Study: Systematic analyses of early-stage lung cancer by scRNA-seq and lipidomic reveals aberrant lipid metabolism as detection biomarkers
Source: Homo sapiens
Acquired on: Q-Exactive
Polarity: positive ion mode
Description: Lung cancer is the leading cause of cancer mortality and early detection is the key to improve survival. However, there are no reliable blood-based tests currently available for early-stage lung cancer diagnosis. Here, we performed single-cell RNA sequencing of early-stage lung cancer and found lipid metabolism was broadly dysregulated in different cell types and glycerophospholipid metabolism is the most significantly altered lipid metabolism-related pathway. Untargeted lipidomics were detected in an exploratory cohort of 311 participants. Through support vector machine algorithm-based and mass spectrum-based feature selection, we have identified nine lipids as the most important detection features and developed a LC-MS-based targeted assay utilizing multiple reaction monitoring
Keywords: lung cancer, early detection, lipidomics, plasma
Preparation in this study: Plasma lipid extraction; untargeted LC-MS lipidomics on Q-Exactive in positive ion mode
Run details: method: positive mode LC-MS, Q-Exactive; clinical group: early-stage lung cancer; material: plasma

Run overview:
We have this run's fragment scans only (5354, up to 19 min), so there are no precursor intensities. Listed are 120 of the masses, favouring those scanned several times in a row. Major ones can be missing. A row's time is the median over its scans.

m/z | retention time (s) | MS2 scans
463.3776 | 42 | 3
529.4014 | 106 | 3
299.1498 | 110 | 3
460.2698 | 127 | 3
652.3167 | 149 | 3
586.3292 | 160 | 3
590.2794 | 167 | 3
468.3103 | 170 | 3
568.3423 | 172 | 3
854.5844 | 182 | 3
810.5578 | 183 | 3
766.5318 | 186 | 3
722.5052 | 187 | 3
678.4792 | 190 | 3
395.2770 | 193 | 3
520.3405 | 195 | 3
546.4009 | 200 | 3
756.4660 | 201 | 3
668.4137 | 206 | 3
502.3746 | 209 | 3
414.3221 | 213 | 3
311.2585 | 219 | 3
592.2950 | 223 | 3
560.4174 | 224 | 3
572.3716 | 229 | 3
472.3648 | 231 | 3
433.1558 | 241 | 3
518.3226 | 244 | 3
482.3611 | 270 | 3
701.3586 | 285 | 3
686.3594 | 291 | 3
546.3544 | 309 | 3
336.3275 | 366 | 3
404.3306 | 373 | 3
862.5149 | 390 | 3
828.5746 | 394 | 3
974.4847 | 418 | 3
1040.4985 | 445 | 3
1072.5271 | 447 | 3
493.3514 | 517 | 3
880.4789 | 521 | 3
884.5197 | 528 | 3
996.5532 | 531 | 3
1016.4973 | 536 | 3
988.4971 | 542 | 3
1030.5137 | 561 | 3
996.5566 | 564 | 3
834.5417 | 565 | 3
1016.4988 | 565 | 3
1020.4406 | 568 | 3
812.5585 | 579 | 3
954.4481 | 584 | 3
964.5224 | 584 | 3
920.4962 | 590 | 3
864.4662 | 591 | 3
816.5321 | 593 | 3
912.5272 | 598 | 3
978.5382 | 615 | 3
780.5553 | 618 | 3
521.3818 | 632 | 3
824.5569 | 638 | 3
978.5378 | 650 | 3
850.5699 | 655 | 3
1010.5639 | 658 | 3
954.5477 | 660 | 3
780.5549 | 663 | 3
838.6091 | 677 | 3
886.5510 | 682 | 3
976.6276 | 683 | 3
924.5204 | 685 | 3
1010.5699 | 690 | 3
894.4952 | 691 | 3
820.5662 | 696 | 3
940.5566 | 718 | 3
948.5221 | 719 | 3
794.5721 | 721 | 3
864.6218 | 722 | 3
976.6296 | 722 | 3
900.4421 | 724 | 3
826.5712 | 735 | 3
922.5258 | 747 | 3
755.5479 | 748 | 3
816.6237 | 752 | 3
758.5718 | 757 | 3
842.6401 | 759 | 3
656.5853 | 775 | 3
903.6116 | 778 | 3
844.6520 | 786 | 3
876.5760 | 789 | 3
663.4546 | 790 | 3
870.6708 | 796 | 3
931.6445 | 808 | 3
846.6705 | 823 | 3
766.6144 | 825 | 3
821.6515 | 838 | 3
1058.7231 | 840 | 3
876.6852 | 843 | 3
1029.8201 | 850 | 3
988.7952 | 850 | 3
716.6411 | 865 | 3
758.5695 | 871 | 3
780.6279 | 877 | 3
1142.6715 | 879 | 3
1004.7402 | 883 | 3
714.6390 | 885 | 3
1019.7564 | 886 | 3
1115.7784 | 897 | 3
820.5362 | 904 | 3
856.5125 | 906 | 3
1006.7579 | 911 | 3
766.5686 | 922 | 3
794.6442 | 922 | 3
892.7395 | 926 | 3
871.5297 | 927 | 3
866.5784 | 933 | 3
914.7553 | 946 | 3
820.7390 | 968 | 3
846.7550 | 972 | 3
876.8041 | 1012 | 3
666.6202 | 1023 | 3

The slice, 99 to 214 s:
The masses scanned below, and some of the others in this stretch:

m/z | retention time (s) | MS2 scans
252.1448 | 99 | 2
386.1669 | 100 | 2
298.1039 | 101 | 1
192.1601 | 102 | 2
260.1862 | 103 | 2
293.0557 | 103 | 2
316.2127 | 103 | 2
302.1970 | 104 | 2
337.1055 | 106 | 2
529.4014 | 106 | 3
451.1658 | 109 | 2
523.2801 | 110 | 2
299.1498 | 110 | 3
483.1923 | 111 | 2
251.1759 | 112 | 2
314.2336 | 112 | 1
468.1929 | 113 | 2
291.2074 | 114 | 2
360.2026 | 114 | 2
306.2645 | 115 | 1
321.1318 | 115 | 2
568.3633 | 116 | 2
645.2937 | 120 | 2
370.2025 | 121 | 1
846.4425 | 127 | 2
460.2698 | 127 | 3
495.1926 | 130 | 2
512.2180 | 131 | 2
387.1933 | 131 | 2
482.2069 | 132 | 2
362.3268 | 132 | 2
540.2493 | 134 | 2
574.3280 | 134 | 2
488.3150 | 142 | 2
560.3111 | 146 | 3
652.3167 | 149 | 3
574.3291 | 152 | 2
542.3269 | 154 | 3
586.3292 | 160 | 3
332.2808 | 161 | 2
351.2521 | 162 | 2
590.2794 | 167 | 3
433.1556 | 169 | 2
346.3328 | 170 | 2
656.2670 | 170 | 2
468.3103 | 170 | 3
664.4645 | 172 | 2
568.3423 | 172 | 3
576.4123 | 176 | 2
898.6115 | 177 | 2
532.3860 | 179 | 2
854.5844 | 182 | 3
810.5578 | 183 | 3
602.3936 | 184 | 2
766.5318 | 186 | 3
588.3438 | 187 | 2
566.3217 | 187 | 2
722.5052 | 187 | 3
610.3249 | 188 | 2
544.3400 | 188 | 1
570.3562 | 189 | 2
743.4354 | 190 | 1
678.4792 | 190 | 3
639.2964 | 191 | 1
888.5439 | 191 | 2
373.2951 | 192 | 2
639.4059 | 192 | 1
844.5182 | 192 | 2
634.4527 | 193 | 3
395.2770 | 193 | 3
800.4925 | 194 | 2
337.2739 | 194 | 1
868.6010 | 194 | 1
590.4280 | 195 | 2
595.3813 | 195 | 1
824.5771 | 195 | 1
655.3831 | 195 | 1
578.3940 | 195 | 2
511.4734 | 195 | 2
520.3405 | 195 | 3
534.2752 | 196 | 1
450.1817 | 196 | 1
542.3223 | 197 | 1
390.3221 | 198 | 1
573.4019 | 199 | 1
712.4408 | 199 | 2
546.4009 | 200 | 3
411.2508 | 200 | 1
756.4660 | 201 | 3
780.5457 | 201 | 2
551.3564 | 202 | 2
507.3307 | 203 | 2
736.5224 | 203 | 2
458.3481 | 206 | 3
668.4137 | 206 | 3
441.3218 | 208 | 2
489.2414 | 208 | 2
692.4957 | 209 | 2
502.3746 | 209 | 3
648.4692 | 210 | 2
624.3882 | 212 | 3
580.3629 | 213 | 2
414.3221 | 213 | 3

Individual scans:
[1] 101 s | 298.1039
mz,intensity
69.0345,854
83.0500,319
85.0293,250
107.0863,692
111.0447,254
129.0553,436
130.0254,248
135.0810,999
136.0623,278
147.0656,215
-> Fragment formulas: 135.0810 C9H11O+, 129.0553 C6H9O3+, 107.0863 C8H11+, 69.0345 C4H5O+. Ion formula probably C12H16N3O6+. Confidence 0.83.

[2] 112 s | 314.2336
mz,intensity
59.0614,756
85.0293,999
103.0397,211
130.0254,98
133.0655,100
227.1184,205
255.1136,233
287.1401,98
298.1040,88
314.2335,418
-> Composition C17H32NO4+; not identified further. Confidence 1.00. Class: Fatty Acyls.

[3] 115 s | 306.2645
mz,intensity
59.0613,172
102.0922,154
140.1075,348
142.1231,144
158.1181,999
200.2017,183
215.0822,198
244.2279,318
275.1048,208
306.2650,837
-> Fragments: 244.2279 C14H30NO2+, 200.2017 C12H26NO+, 158.1181 C8H16NO2+, 140.1075 C8H14NO+. Ion C16H36NO4+, likely [M+H]+ of C16H35NO4; structure open. Confidence 0.91.
Chance of each structure for C16H35NO4 [M+H]+:
- 2-[2-[2-(2-hydroxyethoxy)ethyl-octylamino]ethoxy]ethanol, CCCCCCCCN(CCOCCO)CCOCCO: 39%
- OCCCCCCCCCCN(CCO)CCOCCO (in silico): 4%
- other: 57%

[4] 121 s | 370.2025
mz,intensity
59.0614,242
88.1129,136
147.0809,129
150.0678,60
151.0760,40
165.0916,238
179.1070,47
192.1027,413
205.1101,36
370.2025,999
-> Assigned ions: 192.1027 C11H14NO2+, 179.1070 C11H15O2+, 165.0916 C10H13O2+, 151.0760 C9H11O2+, 147.0809 C10H11O+, 88.1129 C5H14N+. Composition C22H28NO4+; not identified further. Confidence 1.00.

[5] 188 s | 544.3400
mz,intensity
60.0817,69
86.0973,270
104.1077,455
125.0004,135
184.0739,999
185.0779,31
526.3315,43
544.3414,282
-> lysophosphatidylcholine; LPC 20:4; C28H50NO7P; [M+H]+.

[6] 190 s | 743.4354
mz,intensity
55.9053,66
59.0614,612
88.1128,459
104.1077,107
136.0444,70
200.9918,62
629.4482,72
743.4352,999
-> Composition C37H68KO12+; not identified further. This ion alone may not settle the call. Some main peaks are unassigned, so the spectrum may be mixed.

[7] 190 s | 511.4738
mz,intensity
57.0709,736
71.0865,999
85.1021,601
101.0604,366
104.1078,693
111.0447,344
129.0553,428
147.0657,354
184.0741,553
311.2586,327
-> By mass alone: 104.1078 C5H14NO+, 85.1021 C6H13+, 71.0865 C5H11+, 57.0709 C4H9+. Possible markers: 104.1078 (choline). No confident formula. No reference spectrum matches.

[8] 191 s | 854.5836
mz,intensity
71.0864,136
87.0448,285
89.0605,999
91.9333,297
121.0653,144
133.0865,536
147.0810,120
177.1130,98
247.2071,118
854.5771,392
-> Ion C43H84NO15+, likely [M+NH4]+ of C43H80O15; structure open. Confidence 0.88.
Chance of each structure for C43H80O15 [M+NH4]+:
- CCCCCCCCCc1ccc(OCCOCCOCCOCCOCCOCCOCCOCCOCCOCCOCCOCCOCCOCCO)cc1: 46%
- CCC(C)CCC(CC)c1ccc(OCCOCCOCCOCCOCCOCCOCCOCCOCCOCCOCCOCCOCCOCCO)cc1: 4%
- CCCCCCC(C)(C)c1ccc(OCCOCCOCCOCCOCCOCCOCCOCCOCCOCCOCCOCCOCCOCCO)cc1: 3%
- other: 47%

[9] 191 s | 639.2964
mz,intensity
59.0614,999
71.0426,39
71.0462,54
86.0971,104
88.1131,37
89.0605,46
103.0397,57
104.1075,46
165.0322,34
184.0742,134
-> By mass alone: 103.0397 C4H7O3+, 86.0971 C5H12N+, 59.0614 C2H7N2+. No confident formula. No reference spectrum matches.

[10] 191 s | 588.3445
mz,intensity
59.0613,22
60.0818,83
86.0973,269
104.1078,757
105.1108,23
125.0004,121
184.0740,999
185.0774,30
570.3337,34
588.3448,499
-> By mass alone: 104.1078 C5H14NO+, 86.0973 C5H12N+, 60.0818 C3H10N+. Possible markers: 104.1078 (choline). No confident formula. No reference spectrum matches.

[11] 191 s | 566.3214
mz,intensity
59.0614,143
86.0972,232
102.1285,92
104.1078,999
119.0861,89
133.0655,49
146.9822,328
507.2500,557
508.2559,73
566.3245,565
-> Comes out with scan 5, and the two masses fit one molecule, C28H50NO7P, as [M+H]+ there and [M+Na]+ here. Losses from the precursor: C3H9N to 507.2500. Peaks explained: 507.2500 C25H41NaO7P+, 146.9822 C2H5NaO4P+, 119.0861 C9H11+, 104.1078 C5H14NO+, 102.1285 C6H16N+, 86.0972 C5H12N+. Tentatively the lipid LPC 20:4 (C28H50NO7P, [M+Na]+). Confidence 0.54.

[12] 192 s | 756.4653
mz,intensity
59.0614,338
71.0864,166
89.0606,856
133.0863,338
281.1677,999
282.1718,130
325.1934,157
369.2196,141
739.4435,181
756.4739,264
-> Losses from the precursor: NH3 to 739.4435. By mass alone: 89.0606 C4H9O2+, 71.0864 C5H11+, 59.0614 C2H7N2+. Possible markers: 89.0606 (polyethylene glycol unit). No confident formula. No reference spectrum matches.

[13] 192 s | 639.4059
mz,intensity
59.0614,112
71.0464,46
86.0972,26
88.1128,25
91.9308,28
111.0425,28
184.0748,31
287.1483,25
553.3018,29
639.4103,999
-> By mass alone: 88.1128 C5H14N+, 86.0972 C5H12N+, 59.0614 C2H7N2+. No confident formula. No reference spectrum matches.

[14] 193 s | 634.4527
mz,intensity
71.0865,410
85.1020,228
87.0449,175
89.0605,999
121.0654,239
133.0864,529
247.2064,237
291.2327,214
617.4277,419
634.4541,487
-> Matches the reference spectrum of Nonoxynol-9. Formula C33H60O10, ion [M+NH4]+, structure C(COCCOCCOCCOc1ccc(CCCCCCCCC)cc1)OCCOCCOCCOCCOCCO. Class: Benzenoids > Phenol ethers.

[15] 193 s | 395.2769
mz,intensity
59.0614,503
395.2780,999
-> Ion formula probably C21H40NaO5+. This ion alone may not settle the call.

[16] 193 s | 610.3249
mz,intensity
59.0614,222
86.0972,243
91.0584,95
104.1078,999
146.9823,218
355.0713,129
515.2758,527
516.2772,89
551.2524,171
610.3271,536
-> Losses from the precursor: C3H9N to 551.2524. By mass alone: 104.1078 C5H14NO+, 86.0972 C5H12N+, 59.0614 C2H7N2+. Possible markers: 104.1078 (choline). No confident formula. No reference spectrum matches.

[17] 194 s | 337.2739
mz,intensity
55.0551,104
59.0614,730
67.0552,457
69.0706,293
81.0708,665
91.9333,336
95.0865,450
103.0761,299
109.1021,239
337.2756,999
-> Assigned product ions: 103.0761 C5H11O2+, 95.0865 C7H11+, 81.0708 C6H9+, 67.0552 C5H7+. Composition C21H37O3+; not identified further. Confidence 0.92.

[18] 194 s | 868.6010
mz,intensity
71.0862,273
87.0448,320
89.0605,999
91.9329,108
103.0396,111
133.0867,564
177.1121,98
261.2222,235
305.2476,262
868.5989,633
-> By mass alone: 103.0396 C4H7O3+, 89.0605 C4H9O2+, 87.0448 C4H7O2+, 71.0862 C5H11+. Possible markers: 89.0605 (polyethylene glycol unit). No confident formula. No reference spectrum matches.

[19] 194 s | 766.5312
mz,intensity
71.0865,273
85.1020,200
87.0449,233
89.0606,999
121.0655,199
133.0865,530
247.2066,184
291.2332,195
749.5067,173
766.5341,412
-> Losses from the precursor: NH3 to 749.5067. [M+NH4]+ of C39H72O13; a weak lead is CCCCCCCCCc1ccc(OCCOCCOCCOCCOCCOCCOCCOCCOCCOCCOCCOCCO)cc1 or something close to it. Confidence 0.52.
Chance of each structure for C39H72O13 [M+NH4]+:
- CCCCCCCCCc1ccc(OCCOCCOCCOCCOCCOCCOCCOCCOCCOCCOCCOCCO)cc1: 33%
- CCCCCCC(C)(C)c1ccc(OCCOCCOCCOCCOCCOCCOCCOCCOCCOCCOCCOCCO)cc1: 4%
- other: 63%

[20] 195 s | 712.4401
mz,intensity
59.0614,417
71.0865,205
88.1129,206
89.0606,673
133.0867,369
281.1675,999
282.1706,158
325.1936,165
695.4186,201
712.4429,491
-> Losses from the precursor: NH3 to 695.4186. By mass alone: 89.0606 C4H9O2+, 88.1129 C5H14N+, 71.0865 C5H11+, 59.0614 C2H7N2+. Possible markers: 89.0606 (polyethylene glycol unit). No confident formula. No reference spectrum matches.

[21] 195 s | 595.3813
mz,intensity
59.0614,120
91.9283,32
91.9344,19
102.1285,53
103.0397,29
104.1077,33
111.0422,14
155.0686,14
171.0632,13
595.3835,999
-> Ion formula probably C31H56NaO9+. This ion alone may not settle the call.

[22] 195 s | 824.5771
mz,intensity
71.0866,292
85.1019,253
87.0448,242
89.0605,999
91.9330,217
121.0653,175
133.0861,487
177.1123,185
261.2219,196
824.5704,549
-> By mass alone: 89.0605 C4H9O2+, 87.0448 C4H7O2+, 85.1019 C6H13+, 71.0866 C5H11+. Possible markers: 89.0605 (polyethylene glycol unit). No confident formula. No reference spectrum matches.

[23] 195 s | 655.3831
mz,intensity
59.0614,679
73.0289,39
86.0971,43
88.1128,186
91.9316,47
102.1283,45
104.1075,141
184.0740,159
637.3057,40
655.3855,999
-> Comes out with scan 14, and the two masses fit one molecule, C33H60O10, as [M+NH4]+ there and [M+K]+ here. That would make the ion C33H60KO10+.

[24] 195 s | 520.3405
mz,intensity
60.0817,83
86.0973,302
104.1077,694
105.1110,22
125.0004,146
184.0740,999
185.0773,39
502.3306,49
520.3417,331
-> [M+H]+ of LPC 18:2, C26H50NO7P (rule-based lipid annotation).

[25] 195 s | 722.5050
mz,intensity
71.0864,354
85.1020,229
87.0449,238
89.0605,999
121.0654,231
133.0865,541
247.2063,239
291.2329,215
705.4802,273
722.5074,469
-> Losses from the precursor: NH3 to 705.4802. Peaks explained: 133.0865 C6H13O3+, 89.0605 C4H9O2+. [M+NH4]+ of C37H68O12; a weak lead is CCCCCCCCCc1ccc(OCCOCCOCCOCCOCCOCCOCCOCCOCCOCCOCCO)cc1 or something close to it. Confidence 0.52. Class: Phenol ethers.
Chance of each structure for C37H68O12 [M+NH4]+:
- CCCCCCCCCc1ccc(OCCOCCOCCOCCOCCOCCOCCOCCOCCOCCOCCO)cc1: 37%
- CCCCCCC(C)(C)c1ccc(OCCOCCOCCOCCOCCOCCOCCOCCOCCOCCOCCO)cc1: 11%
- CCC(C)CCC(CC)c1ccc(OCCOCCOCCOCCOCCOCCOCCOCCOCCOCCOCCO)cc1: 6%
- other: 46%

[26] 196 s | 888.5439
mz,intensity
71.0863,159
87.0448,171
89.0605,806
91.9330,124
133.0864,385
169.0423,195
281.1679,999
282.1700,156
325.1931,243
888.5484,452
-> By mass alone: 89.0605 C4H9O2+, 87.0448 C4H7O2+, 71.0863 C5H11+. Possible markers: 89.0605 (polyethylene glycol unit). No confident formula. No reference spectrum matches.

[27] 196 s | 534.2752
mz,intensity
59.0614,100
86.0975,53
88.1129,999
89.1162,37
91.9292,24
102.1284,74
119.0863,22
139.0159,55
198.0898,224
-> By mass alone: 102.1284 C6H16N+, 88.1129 C5H14N+, 86.0975 C5H12N+, 59.0614 C2H7N2+. No confident formula. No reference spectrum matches.

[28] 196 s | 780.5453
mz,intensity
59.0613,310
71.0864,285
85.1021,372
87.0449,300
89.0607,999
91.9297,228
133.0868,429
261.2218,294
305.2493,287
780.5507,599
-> Ion formula probably C40H78NO13+. Confidence 0.66.

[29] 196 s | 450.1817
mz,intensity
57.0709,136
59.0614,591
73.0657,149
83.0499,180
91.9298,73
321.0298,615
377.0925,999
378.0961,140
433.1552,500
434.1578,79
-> Losses from the precursor: NH3 to 433.1552. By mass alone: 59.0614 C2H7N2+, 57.0709 C4H9+. Formula candidates: C28H24N3O3+, score 0.78; C20H28N5O5S+, score 0.16. The first would be C28H23N3O3 as [M+H]+. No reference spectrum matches.

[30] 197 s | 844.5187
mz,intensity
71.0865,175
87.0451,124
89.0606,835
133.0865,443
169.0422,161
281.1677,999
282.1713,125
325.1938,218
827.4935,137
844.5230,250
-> Losses from the precursor: NH3 to 827.4935. By mass alone: 89.0606 C4H9O2+, 87.0451 C4H7O2+, 71.0865 C5H11+. Possible markers: 89.0606 (polyethylene glycol unit). No confident formula. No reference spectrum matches.

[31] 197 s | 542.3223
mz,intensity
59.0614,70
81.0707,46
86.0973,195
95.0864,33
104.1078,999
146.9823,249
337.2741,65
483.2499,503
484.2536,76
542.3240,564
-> Appears at about the same time as scan 24, and the two masses fit one molecule, C26H50NO7P, as [M+H]+ there and [M+Na]+ here. So this ion is probably C26H50NNaO7P+.

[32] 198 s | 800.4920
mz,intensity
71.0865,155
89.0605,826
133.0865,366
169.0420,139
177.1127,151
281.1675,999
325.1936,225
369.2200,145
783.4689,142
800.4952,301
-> Losses from the precursor: NH3 to 783.4689. By mass alone: 89.0605 C4H9O2+, 71.0865 C5H11+. Possible markers: 89.0605 (polyethylene glycol unit). No confident formula. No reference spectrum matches.

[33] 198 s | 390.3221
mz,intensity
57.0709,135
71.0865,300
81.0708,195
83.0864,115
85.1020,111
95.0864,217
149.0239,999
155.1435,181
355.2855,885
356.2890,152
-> Losses from the precursor: H2O + NH3 to 355.2855. Ion C21H44NO5+, likely [M+NH4]+ of C21H40O5; structure open. Confidence 0.99.

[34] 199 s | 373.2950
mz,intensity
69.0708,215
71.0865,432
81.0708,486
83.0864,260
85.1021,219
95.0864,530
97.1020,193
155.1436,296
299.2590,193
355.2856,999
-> [M+H]+ of MG 18:1;O, C21H40O5. Confidence 0.91.

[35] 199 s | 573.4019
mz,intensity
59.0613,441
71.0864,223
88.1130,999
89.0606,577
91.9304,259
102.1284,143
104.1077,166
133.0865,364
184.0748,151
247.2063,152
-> By mass alone: 104.1077 C5H14NO+, 89.0606 C4H9O2+, 88.1130 C5H14N+, 71.0864 C5H11+, 59.0613 C2H7N2+. Possible markers: 104.1077 (choline), 89.0606 (polyethylene glycol unit). No confident formula. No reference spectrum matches.

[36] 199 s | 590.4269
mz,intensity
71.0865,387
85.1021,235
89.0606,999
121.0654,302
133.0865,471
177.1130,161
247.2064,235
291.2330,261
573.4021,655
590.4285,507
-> Losses from the precursor: NH3 to 573.4021. Assigned product ions: 573.4021 C31H57O9+, 121.0654 C8H9O+, 71.0865 C5H11+. [M+NH4]+ of C31H56O9; a weak lead is CCCCCCCCCc1ccc(OCCOCCOCCOCCOCCOCCOCCOCCO)cc1 or something close to it. Confidence 0.51.
Chance of each structure for C31H56O9 [M+NH4]+:
- CCCCCCCCCc1ccc(OCCOCCOCCOCCOCCOCCOCCOCCO)cc1: 30%
- CCCCCCC(C)(C)c1ccc(OCCOCCOCCOCCOCCOCCOCCOCCO)cc1: 15%
- CCC(C)CCC(CC)c1ccc(OCCOCCOCCOCCOCCOCCOCCOCCO)cc1: 3%
- other: 52%

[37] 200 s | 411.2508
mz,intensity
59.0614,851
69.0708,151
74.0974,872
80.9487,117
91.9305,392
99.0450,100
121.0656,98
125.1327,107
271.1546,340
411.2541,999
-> Elutes with scan 33, and the two masses fit one molecule, C21H40O5, as [M+NH4]+ there and [M+K]+ here. So this ion is probably C21H40KO5+.

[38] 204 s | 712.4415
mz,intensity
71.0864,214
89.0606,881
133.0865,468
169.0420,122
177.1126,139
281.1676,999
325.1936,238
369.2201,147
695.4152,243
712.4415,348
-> Losses from the precursor: NH3 to 695.4152. By mass alone: 89.0606 C4H9O2+, 71.0864 C5H11+. Possible markers: 89.0606 (polyethylene glycol unit). Formula candidates: C34H67NO12P+, score 0.38. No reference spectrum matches.

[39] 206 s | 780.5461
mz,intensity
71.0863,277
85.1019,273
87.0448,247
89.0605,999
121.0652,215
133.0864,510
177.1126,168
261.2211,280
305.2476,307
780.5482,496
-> Ion C40H78NO13+, likely [M+NH4]+ of C40H74O13; structure open. Confidence 0.89.
Chance of each structure for C40H74O13 [M+NH4]+:
- CCCCCCCCCCc1ccc(OCCOCCOCCOCCOCCOCCOCCOCCOCCOCCOCCOCCO)cc1 (in silico): 13%
- other: 87%

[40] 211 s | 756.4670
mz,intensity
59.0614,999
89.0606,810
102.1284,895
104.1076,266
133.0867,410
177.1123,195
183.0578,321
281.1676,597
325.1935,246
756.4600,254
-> By mass alone: 104.1076 C5H14NO+, 102.1284 C6H16N+, 89.0606 C4H9O2+, 59.0614 C2H7N2+. Possible markers: 104.1076 (choline), 89.0606 (polyethylene glycol unit). No confident formula. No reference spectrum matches.

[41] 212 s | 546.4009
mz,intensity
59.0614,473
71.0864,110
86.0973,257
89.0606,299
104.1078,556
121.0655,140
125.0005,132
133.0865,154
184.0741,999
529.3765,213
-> Losses from the precursor: NH3 to 529.3765. By mass alone: 104.1078 C5H14NO+, 89.0606 C4H9O2+, 86.0973 C5H12N+, 71.0864 C5H11+, 59.0614 C2H7N2+. Possible markers: 104.1078 (choline), 89.0606 (polyethylene glycol unit). No confident formula. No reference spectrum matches.

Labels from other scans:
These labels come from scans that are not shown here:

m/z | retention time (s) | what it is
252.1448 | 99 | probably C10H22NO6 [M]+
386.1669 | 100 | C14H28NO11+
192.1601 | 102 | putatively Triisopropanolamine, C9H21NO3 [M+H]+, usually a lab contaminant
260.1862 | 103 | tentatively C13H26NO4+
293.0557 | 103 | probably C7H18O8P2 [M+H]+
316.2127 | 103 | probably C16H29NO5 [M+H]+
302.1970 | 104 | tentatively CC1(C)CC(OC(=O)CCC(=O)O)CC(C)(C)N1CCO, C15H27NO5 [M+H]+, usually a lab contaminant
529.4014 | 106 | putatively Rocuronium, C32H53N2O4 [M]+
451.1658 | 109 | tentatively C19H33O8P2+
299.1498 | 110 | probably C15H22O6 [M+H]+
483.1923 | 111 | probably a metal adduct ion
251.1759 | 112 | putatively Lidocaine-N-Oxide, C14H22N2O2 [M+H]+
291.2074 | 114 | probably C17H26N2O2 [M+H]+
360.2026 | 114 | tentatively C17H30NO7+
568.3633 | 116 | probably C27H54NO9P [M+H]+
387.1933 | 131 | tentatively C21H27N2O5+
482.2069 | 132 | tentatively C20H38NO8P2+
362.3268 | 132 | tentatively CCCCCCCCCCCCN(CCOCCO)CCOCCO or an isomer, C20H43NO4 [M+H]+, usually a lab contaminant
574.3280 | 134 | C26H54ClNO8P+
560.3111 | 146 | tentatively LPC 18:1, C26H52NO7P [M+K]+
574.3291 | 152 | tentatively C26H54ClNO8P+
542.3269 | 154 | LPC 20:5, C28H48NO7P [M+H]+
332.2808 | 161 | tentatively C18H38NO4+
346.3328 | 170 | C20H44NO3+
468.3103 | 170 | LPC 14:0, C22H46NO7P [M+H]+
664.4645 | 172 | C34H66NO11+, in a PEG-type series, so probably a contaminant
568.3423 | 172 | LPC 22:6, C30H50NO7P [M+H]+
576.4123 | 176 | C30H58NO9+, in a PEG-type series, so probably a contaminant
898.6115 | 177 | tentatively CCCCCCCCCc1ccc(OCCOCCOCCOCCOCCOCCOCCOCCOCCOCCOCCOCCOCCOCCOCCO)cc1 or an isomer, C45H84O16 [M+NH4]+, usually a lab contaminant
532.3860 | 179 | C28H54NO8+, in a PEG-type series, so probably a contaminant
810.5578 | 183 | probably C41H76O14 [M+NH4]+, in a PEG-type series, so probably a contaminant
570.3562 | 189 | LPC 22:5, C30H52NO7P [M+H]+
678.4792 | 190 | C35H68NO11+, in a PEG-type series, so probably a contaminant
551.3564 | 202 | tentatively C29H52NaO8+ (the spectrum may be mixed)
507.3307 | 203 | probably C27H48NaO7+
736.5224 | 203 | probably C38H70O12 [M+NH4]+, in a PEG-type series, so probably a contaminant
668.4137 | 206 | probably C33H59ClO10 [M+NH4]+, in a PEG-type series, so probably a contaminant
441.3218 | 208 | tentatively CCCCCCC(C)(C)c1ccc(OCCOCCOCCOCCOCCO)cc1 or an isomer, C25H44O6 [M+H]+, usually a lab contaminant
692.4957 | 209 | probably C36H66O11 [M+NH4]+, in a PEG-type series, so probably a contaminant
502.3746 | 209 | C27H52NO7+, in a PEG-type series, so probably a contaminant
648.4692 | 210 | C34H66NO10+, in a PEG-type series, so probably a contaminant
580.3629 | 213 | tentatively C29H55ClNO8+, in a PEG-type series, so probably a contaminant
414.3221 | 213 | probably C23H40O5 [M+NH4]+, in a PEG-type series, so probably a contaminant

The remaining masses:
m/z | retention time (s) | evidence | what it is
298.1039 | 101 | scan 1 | tentatively C12H16N3O6+
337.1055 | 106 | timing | probably [M+K]+ of the molecule that gives 299.1498 (C15H22O6)
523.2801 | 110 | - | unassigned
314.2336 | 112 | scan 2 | C17H32NO4+
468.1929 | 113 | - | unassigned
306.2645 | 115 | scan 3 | probably C16H35NO4 [M+H]+
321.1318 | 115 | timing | probably [M+Na]+ of the molecule that gives 299.1498 (C15H22O6)
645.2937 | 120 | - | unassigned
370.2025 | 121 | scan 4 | C22H28NO4+
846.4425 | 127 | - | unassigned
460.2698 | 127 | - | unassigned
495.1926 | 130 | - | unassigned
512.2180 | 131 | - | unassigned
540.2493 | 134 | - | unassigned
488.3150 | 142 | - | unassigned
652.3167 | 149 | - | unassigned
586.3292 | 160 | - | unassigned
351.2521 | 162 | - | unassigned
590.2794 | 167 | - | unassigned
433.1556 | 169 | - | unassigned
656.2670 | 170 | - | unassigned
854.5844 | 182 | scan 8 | probably C43H80O15 [M+NH4]+, in a PEG-type series, so probably a contaminant
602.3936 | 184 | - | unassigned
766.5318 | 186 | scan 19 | tentatively CCCCCCCCCc1ccc(OCCOCCOCCOCCOCCOCCOCCOCCOCCOCCOCCOCCO)cc1 or an isomer, C39H72O13 [M+NH4]+, usually a lab contaminant
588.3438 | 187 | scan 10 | unassigned
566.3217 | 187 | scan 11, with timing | probably [M+Na]+ of the molecule that gives 544.3400 (LPC 20:4)
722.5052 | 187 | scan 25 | tentatively CCCCCCCCCc1ccc(OCCOCCOCCOCCOCCOCCOCCOCCOCCOCCOCCO)cc1 or an isomer, C37H68O12 [M+NH4]+, usually a lab contaminant
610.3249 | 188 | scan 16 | unassigned
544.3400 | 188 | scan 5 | LPC 20:4, C28H50NO7P [M+H]+
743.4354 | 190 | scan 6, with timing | probably [M+K]+ of the molecule that gives 722.5052 (C37H68O12), usually a lab contaminant
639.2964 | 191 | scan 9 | unassigned
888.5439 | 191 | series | probably a PEG-type polymer or detergent, in a series 44.026 Da apart in neutral mass
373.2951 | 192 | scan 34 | MG 18:1;O, C21H40O5 [M+H]+
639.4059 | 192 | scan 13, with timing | probably [M+Na]+ of the molecule that gives 634.4527 (putatively Nonoxynol-9), usually a lab contaminant
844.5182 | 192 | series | probably a PEG-type polymer or detergent, in a series 44.026 Da apart in neutral mass
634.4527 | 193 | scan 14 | putatively Nonoxynol-9, C33H60O10 [M+NH4]+, usually a lab contaminant
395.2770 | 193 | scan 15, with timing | probably [M+Na]+ of the molecule that gives 373.2951 (MG 18:1;O)
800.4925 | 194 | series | probably a PEG-type polymer or detergent, in a series 44.026 Da apart in neutral mass
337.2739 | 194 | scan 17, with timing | probably [M+H-2H2O]+ of the molecule that gives 373.2951 (MG 18:1;O)
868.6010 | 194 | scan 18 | unassigned
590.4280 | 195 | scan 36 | tentatively CCCCCCCCCc1ccc(OCCOCCOCCOCCOCCOCCOCCOCCO)cc1 or an isomer, C31H56O9 [M+NH4]+, usually a lab contaminant
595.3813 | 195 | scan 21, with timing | probably [M+Na]+ of the molecule that gives 590.4280 (tentatively CCCCCCCCCc1ccc(OCCOCCOCCOCCOCCOCCOCCOCCO)cc1 or an isomer), usually a lab contaminant
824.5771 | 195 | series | probably a PEG-type polymer or detergent, in a series 44.026 Da apart in neutral mass
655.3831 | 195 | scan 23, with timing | probably [M+K]+ of the molecule that gives 634.4527 (putatively Nonoxynol-9), usually a lab contaminant
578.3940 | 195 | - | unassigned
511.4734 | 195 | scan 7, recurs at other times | unassigned (perhaps background, or a peak's tail)
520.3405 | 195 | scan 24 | LPC 18:2, C26H50NO7P [M+H]+
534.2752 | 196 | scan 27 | unassigned
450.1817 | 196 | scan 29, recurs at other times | unassigned (perhaps background, or a peak's tail)
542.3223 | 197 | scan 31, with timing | probably [M+Na]+ of the molecule that gives 520.3405 (LPC 18:2)
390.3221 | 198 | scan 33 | probably C21H40O5 [M+NH4]+
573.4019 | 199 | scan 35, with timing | probably [M+H]+ of the molecule that gives 590.4280 (tentatively CCCCCCCCCc1ccc(OCCOCCOCCOCCOCCOCCOCCOCCO)cc1 or an isomer), usually a lab contaminant
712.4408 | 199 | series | probably a PEG-type polymer or detergent, in a series 44.026 Da apart in neutral mass
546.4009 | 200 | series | probably a PEG-type polymer or detergent, in a series 44.026 Da apart in neutral mass
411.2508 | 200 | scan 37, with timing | probably [M+K]+ of the molecule that gives 390.3221 (C21H40O5)
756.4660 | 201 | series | probably a PEG-type polymer or detergent, in a series 44.026 Da apart in neutral mass
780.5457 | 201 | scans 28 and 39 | probably C40H74O13 [M+NH4]+, in a PEG-type series, so probably a contaminant
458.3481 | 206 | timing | probably [M+NH4]+ of the molecule that gives 441.3218 (tentatively CCCCCCC(C)(C)c1ccc(OCCOCCOCCOCCOCCO)cc1 or an isomer), usually a lab contaminant
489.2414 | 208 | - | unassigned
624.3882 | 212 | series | probably a PEG-type polymer or detergent, in a series 44.026 Da apart in neutral mass

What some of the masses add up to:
- At 110 s, 3 masses probably come from one molecule, C15H22O6: 299.1498 [M+H]+, 321.1318 [M+Na]+ and 337.1055 [M+K]+.
- At 187 s, 2 masses probably come from one molecule, tentatively CCCCCCCCCc1ccc(OCCOCCOCCOCCOCCOCCOCCOCCOCCOCCOCCO)cc1 or an isomer (C37H68O12), usually a lab contaminant: 722.5052 [M+NH4]+ and 743.4354 [M+K]+.
- At 188 s, 2 masses probably come from one molecule, LPC 20:4 (C28H50NO7P): 544.3400 [M+H]+ and 566.3217 [M+Na]+.
- At 192 s, 3 masses probably come from one molecule, MG 18:1;O (C21H40O5): 373.2951 [M+H]+, 395.2770 [M+Na]+ and 337.2739 [M+H-2H2O]+.
- At 193 s, 3 masses probably come from one molecule, putatively Nonoxynol-9 (C33H60O10), usually a lab contaminant: 634.4527 [M+NH4]+, 639.4059 [M+Na]+ and 655.3831 [M+K]+.
- At 195 s, 3 masses probably come from one molecule, tentatively CCCCCCCCCc1ccc(OCCOCCOCCOCCOCCOCCOCCOCCO)cc1 or an isomer (C31H56O9), usually a lab contaminant: 590.4280 [M+NH4]+, 573.4019 [M+H]+ and 595.3813 [M+Na]+.
- At 195 s, 2 masses probably come from one molecule, LPC 18:2 (C26H50NO7P): 520.3405 [M+H]+ and 542.3223 [M+Na]+.
- At 198 s, 2 masses probably come from one molecule, C21H40O5: 390.3221 [M+NH4]+ and 411.2508 [M+K]+.
- At 208 s, 2 masses probably come from one molecule, tentatively CCCCCCC(C)(C)c1ccc(OCCOCCOCCOCCOCCO)cc1 or an isomer (C25H44O6), usually a lab contaminant: 441.3218 [M+H]+ and 458.3481 [M+NH4]+.